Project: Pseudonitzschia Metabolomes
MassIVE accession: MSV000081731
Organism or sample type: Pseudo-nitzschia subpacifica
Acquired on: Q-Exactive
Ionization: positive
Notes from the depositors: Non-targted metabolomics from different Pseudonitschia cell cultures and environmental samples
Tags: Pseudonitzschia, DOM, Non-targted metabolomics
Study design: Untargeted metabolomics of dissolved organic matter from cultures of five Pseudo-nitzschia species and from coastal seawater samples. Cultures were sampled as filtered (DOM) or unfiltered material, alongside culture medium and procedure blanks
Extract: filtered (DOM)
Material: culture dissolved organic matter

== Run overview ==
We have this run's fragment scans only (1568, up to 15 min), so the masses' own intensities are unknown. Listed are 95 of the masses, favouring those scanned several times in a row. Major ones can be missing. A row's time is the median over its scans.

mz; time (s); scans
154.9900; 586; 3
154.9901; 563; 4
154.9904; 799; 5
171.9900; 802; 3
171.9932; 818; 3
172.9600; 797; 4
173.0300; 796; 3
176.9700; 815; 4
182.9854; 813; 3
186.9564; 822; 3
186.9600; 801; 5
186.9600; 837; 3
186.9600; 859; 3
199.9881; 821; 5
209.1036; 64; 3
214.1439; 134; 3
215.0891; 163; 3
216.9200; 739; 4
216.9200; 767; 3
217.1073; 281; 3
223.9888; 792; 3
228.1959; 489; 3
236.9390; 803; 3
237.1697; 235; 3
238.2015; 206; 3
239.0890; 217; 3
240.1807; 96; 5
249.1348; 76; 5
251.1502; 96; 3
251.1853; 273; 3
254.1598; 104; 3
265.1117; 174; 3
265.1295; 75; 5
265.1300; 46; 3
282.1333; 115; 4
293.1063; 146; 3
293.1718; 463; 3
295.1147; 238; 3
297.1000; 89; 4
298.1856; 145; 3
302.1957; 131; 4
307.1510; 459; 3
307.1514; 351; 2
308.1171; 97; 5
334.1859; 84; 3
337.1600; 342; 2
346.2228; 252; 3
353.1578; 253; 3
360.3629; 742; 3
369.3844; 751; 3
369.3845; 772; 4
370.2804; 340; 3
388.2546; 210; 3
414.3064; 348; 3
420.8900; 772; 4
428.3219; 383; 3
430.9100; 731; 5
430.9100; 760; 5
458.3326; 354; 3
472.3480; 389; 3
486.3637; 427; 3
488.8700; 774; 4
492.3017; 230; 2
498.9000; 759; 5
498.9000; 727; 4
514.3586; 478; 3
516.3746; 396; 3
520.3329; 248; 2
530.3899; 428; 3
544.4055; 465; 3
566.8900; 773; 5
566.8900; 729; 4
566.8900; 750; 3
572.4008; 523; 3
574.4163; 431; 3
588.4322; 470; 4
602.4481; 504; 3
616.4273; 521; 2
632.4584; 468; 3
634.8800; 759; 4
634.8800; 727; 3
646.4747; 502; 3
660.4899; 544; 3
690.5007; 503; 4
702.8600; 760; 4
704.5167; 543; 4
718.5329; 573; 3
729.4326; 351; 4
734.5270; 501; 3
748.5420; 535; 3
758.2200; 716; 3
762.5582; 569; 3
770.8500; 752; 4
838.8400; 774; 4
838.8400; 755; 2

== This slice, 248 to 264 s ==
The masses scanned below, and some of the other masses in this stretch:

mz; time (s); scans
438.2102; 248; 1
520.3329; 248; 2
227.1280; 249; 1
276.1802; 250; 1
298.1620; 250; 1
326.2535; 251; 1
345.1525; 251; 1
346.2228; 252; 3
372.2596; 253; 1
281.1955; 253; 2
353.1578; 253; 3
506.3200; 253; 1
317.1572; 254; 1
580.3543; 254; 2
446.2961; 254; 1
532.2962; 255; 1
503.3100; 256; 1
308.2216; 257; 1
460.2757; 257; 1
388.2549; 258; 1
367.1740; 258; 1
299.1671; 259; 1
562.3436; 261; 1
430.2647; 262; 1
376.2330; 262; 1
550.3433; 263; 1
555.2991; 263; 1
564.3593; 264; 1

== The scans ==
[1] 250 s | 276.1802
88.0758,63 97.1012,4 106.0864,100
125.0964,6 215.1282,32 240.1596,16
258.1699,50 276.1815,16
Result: Likely formula C13H25NO5 ([M+H]+, ion C13H26NO5+).
Peak assignments:
m/z 276.1815 C13H26NO5+ precursor
m/z 258.1699 C13H24NO4+ (loss of H2O)
m/z 240.1596 C13H22NO3+ (loss of 2 H2O)
m/z 215.1282 C11H19O4+ (loss of C2H7NO)
m/z 125.0964 C8H13O+ (loss of C5H13NO4)
m/z 106.0864 C4H12NO2+ (loss of C9H14O3)
m/z 88.0758 C4H10NO+ (loss of C9H16O4)
Structure candidates for C13H25NO5 [M+H]+, most likely first:
O=C(O)CCCCCCCC(=O)OCCNCCO (in silico), p=0.19
O=C(O)CCCCCCCC(=O)N(CCO)CCO (in silico), p=0.05
not listed, p=0.76

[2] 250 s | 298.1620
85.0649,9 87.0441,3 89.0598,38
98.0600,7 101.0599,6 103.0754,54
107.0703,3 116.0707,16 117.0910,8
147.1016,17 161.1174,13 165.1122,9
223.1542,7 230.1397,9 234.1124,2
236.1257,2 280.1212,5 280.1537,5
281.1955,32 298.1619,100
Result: Elutes with scan 1, and together they fit one molecule, C13H25NO5, as [M+H]+ there and [M+Na]+ here. That would make the ion C13H25NNaO5+.
Peak assignments:
m/z 298.1619 C13H25NNaO5+ precursor
m/z 230.1397 C11H20NO4+ (loss of C2H5NaO)
m/z 223.1542 C10H23O5+ (loss of C3H2NNa)
m/z 165.1122 C7H17O4+ (loss of C6H8NNaO)
m/z 161.1174 C8H17O3+ (loss of C5H8NNaO2)
m/z 147.1016 C7H15O3+ (loss of C6H10NNaO2)
m/z 117.0910 C6H13O2+ (loss of C7H12NNaO3)
m/z 116.0707 C5H10NO2+ (loss of C8H15NaO3)
m/z 107.0703 C4H11O3+ (loss of C9H14NNaO2)
m/z 103.0754 C5H11O2+ (loss of C8H14NNaO3)
m/z 101.0599 C5H9O2+ (loss of C8H16NNaO3)
m/z 98.0600 C5H8NO+
m/z 89.0598 C4H9O2+
m/z 87.0441 C4H7O2+
m/z 85.0649 C5H9O+

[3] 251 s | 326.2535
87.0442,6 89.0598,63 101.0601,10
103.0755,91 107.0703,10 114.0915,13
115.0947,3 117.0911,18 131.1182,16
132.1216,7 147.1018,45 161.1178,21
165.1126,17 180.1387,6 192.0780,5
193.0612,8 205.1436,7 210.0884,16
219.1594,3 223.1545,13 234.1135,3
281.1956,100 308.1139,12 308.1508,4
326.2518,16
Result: Best ion formula, uncertain: C15H36NO6+.
Peak assignments:
m/z 326.2518 C15H36NO6+ precursor
m/z 281.1956 C13H29O6+ (loss of C2H7N)
m/z 223.1545 C10H23O5+ (loss of C5H13NO)
m/z 165.1126 C7H17O4+ (loss of C8H19NO2)
m/z 161.1178 C8H17O3+
m/z 147.1018 C7H15O3+
m/z 117.0911 C6H13O2+
m/z 107.0703 C4H11O3+
m/z 103.0755 C5H11O2+
m/z 101.0601 C5H9O2+
m/z 89.0598 C4H9O2+
m/z 87.0442 C4H7O2+

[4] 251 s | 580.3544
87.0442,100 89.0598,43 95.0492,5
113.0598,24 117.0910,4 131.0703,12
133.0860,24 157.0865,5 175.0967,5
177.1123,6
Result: Best ion formula, uncertain: C24H54NO14+. Class: Organooxygen compounds.
Peak assignments:
m/z 177.1123 C8H17O4+
m/z 175.0967 C8H15O4+
m/z 157.0865 C8H13O3+
m/z 133.0860 C6H13O3+
m/z 131.0703 C6H11O3+
m/z 117.0910 C6H13O2+
m/z 113.0598 C6H9O2+
m/z 95.0492 C6H7O+
m/z 89.0598 C4H9O2+
m/z 87.0442 C4H7O2+
Structure candidates for C24H50O14 [M+NH4]+, most likely first:
OCCOCCOCCOCCOCCOCCOCCOCCOCCOCCOCCOCCOO, p=0.20
OCCOCCOCCOCCOCCOCCOOCCOCCOCCOCCOCCOCCO, p=0.04
not listed, p=0.76

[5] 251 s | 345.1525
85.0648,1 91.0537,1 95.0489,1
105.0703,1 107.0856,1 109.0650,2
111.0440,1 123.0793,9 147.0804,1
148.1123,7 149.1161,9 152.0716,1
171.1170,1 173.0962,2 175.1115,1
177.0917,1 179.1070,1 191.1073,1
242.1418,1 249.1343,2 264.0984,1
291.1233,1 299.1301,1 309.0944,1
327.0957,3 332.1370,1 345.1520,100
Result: Small ions: 171.1170 C13H15+, 148.1123 C10H14N+, 111.0440 C6H7O2+, 109.0650 C7H9O+, 107.0856 C8H11+, 105.0703 C8H9+, 95.0489 C6H7O+, 85.0648 C5H9O+.

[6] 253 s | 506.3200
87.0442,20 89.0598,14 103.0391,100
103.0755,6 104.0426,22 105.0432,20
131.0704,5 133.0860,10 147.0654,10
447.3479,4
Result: Small ions: 147.0654 C6H11O4+, 133.0860 C6H13O3+, 131.0704 C6H11O3+, 103.0755 C5H11O2+, 103.0391 C4H7O3+, 89.0598 C4H9O2+, 87.0442 C4H7O2+.

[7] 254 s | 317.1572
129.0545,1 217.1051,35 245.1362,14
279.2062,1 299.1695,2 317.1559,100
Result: Likely formula C13H26O7 ([M+Na]+, ion C13H26NaO7+).
Peak assignments:
m/z 317.1559 C13H26NaO7+ precursor
m/z 245.1362 C10H22NaO5+ (loss of C3H4O2)
m/z 217.1051 C8H18NaO5+ (loss of C5H8O2)
Structure candidates for C13H26O7 [M+Na]+, most likely first:
CCOCCOCCOCCOCCOCCC(=O)O, p=0.22
CCOC(=O)CCOCCOCCOCCOCCO, p=0.04
not listed, p=0.74

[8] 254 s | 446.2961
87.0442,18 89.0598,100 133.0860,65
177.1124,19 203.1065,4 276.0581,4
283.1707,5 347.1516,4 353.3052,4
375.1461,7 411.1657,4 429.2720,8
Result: Likely formula C19H40O10 ([M+NH4]+, ion C19H44NO10+).
Peak assignments:
m/z 203.1065 C13H15O2+
m/z 177.1124 C8H17O4+
m/z 133.0860 C6H13O3+
m/z 89.0598 C4H9O2+
m/z 87.0442 C4H7O2+
Structure candidates for C19H40O10 [M+NH4]+, most likely first:
CC(O)COCCOCCOCCOCCOCCOCCOCCOCCO, p=0.27
CC(CO)OCCOCCOCCOCCOCCOCCOCCOCCO (in silico), p=0.09
nonaethylene glycol monomethyl ether, COCCOCCOCCOCCOCCOCCOCCOCCOCCO, p=0.07
OCCCOCCOCCOCCOCCOCCOCCOCCOCCO (in silico), p=0.04
not listed, p=0.53

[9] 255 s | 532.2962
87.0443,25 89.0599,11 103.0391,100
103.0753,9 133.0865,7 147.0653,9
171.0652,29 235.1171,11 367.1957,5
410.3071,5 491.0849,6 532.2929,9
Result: Likely formula C22H42O13 ([M+NH4]+, ion C22H46NO13+). Class: Carboxylic acids and derivatives.
Peak assignments:
m/z 532.2929 C22H46NO13+ precursor
m/z 367.1957 C16H31O9+ (loss of C6H15NO4)
m/z 235.1171 C10H19O6+
m/z 171.0652 C8H11O4+
m/z 147.0653 C6H11O4+
m/z 133.0865 C6H13O3+
m/z 103.0753 C5H11O2+
m/z 103.0391 C4H7O3+
m/z 89.0599 C4H9O2+
m/z 87.0443 C4H7O2+
Structure candidates for C22H42O13 [M+NH4]+, most likely first:
COC(=O)CCOCCOCCOCCOCCOCCOCCOCCOCCOCC(=O)O, p=0.20
O=CCOCCOCCOCCOCCOCCOCCOCCOCCOCCOCC(=O)O, p=0.18
COC(=O)COCCOCCOCCOCCOCCOCCOCCOCCOCC(=O)OC, p=0.06
CC(=O)OCCOCCOCCOCCOCCOCCOCCOCCOCCOCC(=O)O, p=0.06
not listed, p=0.50

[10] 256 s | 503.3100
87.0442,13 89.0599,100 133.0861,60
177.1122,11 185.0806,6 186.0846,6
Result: Small ions: 133.0861 C6H13O3+, 89.0599 C4H9O2+, 87.0442 C4H7O2+.

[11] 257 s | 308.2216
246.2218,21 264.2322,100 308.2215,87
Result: Best ion formula, uncertain: C18H30NO3+. This ion alone may not settle the call.
Peak assignments:
m/z 308.2215 C18H30NO3+ precursor
m/z 264.2322 C17H30NO+ (loss of CO2)
m/z 246.2218 C17H28N+ (loss of CH2O3)

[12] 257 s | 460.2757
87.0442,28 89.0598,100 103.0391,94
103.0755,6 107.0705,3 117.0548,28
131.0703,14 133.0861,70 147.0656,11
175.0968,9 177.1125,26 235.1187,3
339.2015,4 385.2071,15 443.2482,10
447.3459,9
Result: Likely formula C19H38O11 ([M+NH4]+, ion C19H42NO11+).
Peak assignments:
m/z 443.2482 C19H39O11+ (loss of NH3)
m/z 385.2071 C16H33O10+ (loss of C3H9NO)
m/z 177.1125 C8H17O4+
m/z 175.0968 C8H15O4+
m/z 147.0656 C6H11O4+
m/z 133.0861 C6H13O3+
m/z 131.0703 C6H11O3+
m/z 117.0548 C5H9O3+
m/z 103.0755 C5H11O2+
m/z 103.0391 C4H7O3+
m/z 89.0598 C4H9O2+
m/z 87.0442 C4H7O2+
Structure candidates for C19H38O11 [M+NH4]+, most likely first:
O=C(O)CCOCCOCCOCCOCCOCCOCCOCCOCCO, p=0.11
COC(=O)COCCOCCOCCOCCOCCOCCOCCOCCO, p=0.09
not listed, p=0.80

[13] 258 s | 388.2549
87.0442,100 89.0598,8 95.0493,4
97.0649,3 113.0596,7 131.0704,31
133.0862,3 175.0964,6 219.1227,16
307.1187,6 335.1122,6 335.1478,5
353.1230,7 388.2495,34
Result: Tentatively Octaethylene glycol, OCCOCCOCCOCCOCCOCCOCCOCCO (C16H34O9, [M+NH4]+).
Peak assignments:
m/z 175.0964 C8H15O4+
m/z 131.0704 C6H11O3+
m/z 113.0596 C6H9O2+
m/z 89.0598 C4H9O2+
m/z 87.0442 C4H7O2+
Structure candidates for C16H34O9 [M+NH4]+, most likely first:
Octaethylene glycol, OCCOCCOCCOCCOCCOCCOCCOCCO, p=0.57
not listed, p=0.43

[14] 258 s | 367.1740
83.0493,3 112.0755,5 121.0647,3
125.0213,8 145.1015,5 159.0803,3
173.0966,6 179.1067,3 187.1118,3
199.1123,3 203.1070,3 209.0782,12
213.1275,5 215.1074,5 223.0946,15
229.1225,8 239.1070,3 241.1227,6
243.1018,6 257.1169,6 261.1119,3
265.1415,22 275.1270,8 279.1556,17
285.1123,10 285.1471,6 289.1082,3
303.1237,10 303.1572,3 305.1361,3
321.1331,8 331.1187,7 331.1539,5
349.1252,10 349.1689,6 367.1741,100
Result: Losses from the precursor: 2 H2O to 331.1539, C2H6O to 321.1331, CH2O2 + H2O to 303.1572, C6H12O6 to 187.1118. Small ions: 145.1015 C11H13+, 121.0647 C8H9O+, 112.0755 C6H10NO+, 83.0493 C5H7O+.

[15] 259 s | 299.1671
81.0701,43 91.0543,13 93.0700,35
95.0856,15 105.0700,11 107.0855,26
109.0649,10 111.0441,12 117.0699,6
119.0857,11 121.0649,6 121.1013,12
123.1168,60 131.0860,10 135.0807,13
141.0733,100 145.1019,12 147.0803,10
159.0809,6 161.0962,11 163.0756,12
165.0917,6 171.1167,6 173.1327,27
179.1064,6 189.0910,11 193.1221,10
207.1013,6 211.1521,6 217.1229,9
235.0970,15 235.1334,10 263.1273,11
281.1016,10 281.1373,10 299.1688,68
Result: Formula candidates: C16H27O3S+, score 0.67. Assuming C16H27O3S+: fragments: 235.1334 C14H19O3+, 217.1229 C14H17O2+, 211.1521 C13H23S+, 207.1013 C12H15O3+, 193.1221 C12H17O2+, 179.1064 C11H15O2+, 173.1327 C13H17+, 171.1167 C13H15+, 165.0917 C10H13O2+, 163.0756 C10H11O2+, 161.0962 C11H13O+, 159.0809 C11H11O+, 147.0803 C10H11O+, 145.1019 C11H13+, 141.0733 C8H13S+, 135.0807 C9H11O+, 131.0860 C10H11+, 123.1168 C9H15+, 121.1013 C9H13+, 121.0649 C8H9O+, 119.0857 C9H11+, 117.0699 C9H9+, 111.0441 C6H7O2+, 109.0649 C7H9O+, 107.0855 C8H11+, 105.0700 C8H9+, 95.0856 C7H11+, 93.0700 C7H9+, 91.0543 C7H7+, 81.0701 C6H9+.

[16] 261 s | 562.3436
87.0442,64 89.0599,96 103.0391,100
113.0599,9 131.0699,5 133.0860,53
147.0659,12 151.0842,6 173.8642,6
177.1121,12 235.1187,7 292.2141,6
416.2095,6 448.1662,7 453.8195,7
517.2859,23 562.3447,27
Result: Likely formula C24H48O13 ([M+NH4]+, ion C24H52NO13+).
Peak assignments:
m/z 562.3447 C24H52NO13+ precursor
m/z 517.2859 C22H45O13+ (loss of C2H7N)
m/z 235.1187 C10H19O6+
m/z 177.1121 C8H17O4+
m/z 147.0659 C6H11O4+
m/z 133.0860 C6H13O3+
m/z 131.0699 C6H11O3+
m/z 113.0599 C6H9O2+
m/z 103.0391 C4H7O3+
m/z 89.0599 C4H9O2+
m/z 87.0442 C4H7O2+
Structure candidates for C24H48O13 [M+NH4]+, most likely first:
CCOC(=O)COCCOCCOCCOCCOCCOCCOCCOCCOCCOCCO (in silico), p=0.19
COC(=O)CCOCCOCCOCCOCCOCCOCCOCCOCCOCCOCCO, p=0.03
not listed, p=0.78

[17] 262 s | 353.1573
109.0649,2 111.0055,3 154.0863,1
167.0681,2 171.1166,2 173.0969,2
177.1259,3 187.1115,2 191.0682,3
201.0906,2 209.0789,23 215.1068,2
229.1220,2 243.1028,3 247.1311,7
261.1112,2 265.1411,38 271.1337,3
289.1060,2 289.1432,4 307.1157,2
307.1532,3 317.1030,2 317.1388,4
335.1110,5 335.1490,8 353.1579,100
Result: Best ion formula, uncertain: C16H26NaO7+. This ion alone may not settle the call.
Peak assignments:
m/z 353.1579 C16H26NaO7+ precursor
m/z 307.1157 C14H20NaO6+ (loss of C2H6O)
m/z 265.1411 C13H22NaO4+ (loss of C3H4O3)
m/z 247.1311 C13H20NaO3+ (loss of C3H6O4)
m/z 243.1028 C15H15O3+
m/z 229.1220 C15H17O2+
m/z 215.1068 C14H15O2+
m/z 209.0789 C9H14NaO4+ (loss of C7H12O3)
m/z 201.0906 C13H13O2+
m/z 191.0682 C9H12NaO3+ (loss of C7H14O4)
m/z 187.1115 C13H15O+
m/z 177.1259 C10H18NaO+ (loss of C6H8O6)
m/z 173.0969 C12H13O+
m/z 171.1166 C13H15+
m/z 167.0681 C7H12NaO3+ (loss of C9H14O4)
m/z 111.0055 C3H4NaO3+
m/z 109.0649 C7H9O+

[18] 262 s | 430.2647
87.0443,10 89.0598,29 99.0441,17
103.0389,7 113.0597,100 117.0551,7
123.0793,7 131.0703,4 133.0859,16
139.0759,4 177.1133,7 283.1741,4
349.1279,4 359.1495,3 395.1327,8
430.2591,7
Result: Likely formula C18H36O10 ([M+NH4]+, ion C18H40NO10+).
Peak assignments:
m/z 177.1133 C8H17O4+
m/z 139.0759 C8H11O2+
m/z 133.0859 C6H13O3+
m/z 117.0551 C5H9O3+
m/z 113.0597 C6H9O2+
m/z 103.0389 C4H7O3+
m/z 99.0441 C5H7O2+
m/z 89.0598 C4H9O2+
m/z 87.0443 C4H7O2+

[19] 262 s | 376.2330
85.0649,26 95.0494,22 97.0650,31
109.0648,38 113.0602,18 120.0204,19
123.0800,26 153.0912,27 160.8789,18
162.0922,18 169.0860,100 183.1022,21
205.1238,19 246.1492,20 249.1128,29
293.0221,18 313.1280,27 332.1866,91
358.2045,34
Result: Best ion formula, uncertain: C18H34NO7+. This scan alone may not settle the call.
Peak assignments:
m/z 246.1492 C15H20NO2+
m/z 183.1022 C10H15O3+ (loss of C8H19NO4)
m/z 169.0860 C9H13O3+
m/z 162.0922 C10H12NO+
m/z 153.0912 C9H13O2+
m/z 123.0800 C8H11O+
m/z 120.0204 C7H4O2+•
m/z 113.0602 C6H9O2+
m/z 109.0648 C7H9O+
m/z 97.0650 C6H9O+
m/z 95.0494 C6H7O+
m/z 85.0649 C5H9O+

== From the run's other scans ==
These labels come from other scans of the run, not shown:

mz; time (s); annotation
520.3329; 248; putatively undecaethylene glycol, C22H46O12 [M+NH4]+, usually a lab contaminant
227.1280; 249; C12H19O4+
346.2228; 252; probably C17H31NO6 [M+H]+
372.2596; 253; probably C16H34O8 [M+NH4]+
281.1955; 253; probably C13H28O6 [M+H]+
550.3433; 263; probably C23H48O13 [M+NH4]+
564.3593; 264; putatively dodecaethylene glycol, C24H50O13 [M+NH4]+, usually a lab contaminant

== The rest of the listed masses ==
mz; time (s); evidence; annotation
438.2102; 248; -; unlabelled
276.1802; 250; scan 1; probably C13H25NO5 [M+H]+
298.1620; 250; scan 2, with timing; probably [M+Na]+ of the molecule that gives 276.1802 (C13H25NO5)
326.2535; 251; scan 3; tentatively C15H36NO6+
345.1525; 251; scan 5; unlabelled
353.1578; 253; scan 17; tentatively C16H26NaO7+
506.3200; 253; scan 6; unlabelled
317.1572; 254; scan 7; probably C13H26O7 [M+Na]+
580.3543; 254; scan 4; tentatively C24H54NO14+, in a PEG-type series, so probably a contaminant
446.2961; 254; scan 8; probably C19H40O10 [M+NH4]+
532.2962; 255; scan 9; probably C22H42O13 [M+NH4]+
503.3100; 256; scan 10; unlabelled
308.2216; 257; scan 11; tentatively C18H30NO3+
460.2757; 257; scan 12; probably C19H38O11 [M+NH4]+
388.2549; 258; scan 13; tentatively Octaethylene glycol, C16H34O9 [M+NH4]+, usually a lab contaminant
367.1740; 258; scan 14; unlabelled
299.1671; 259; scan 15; unlabelled
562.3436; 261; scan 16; probably C24H48O13 [M+NH4]+
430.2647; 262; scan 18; probably C18H36O10 [M+NH4]+, in a PEG-type series, so probably a contaminant
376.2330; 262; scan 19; tentatively C18H34NO7+
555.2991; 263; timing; probably [M+Na]+ of the molecule that gives 550.3433 (C23H48O13)

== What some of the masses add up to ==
- At 250 s, 2 masses probably come from one molecule, C13H25NO5: 276.1802 [M+H]+ and 298.1620 [M+Na]+.
- At 263 s, 2 masses probably come from one molecule, C23H48O13: 550.3433 [M+NH4]+ and 555.2991 [M+Na]+.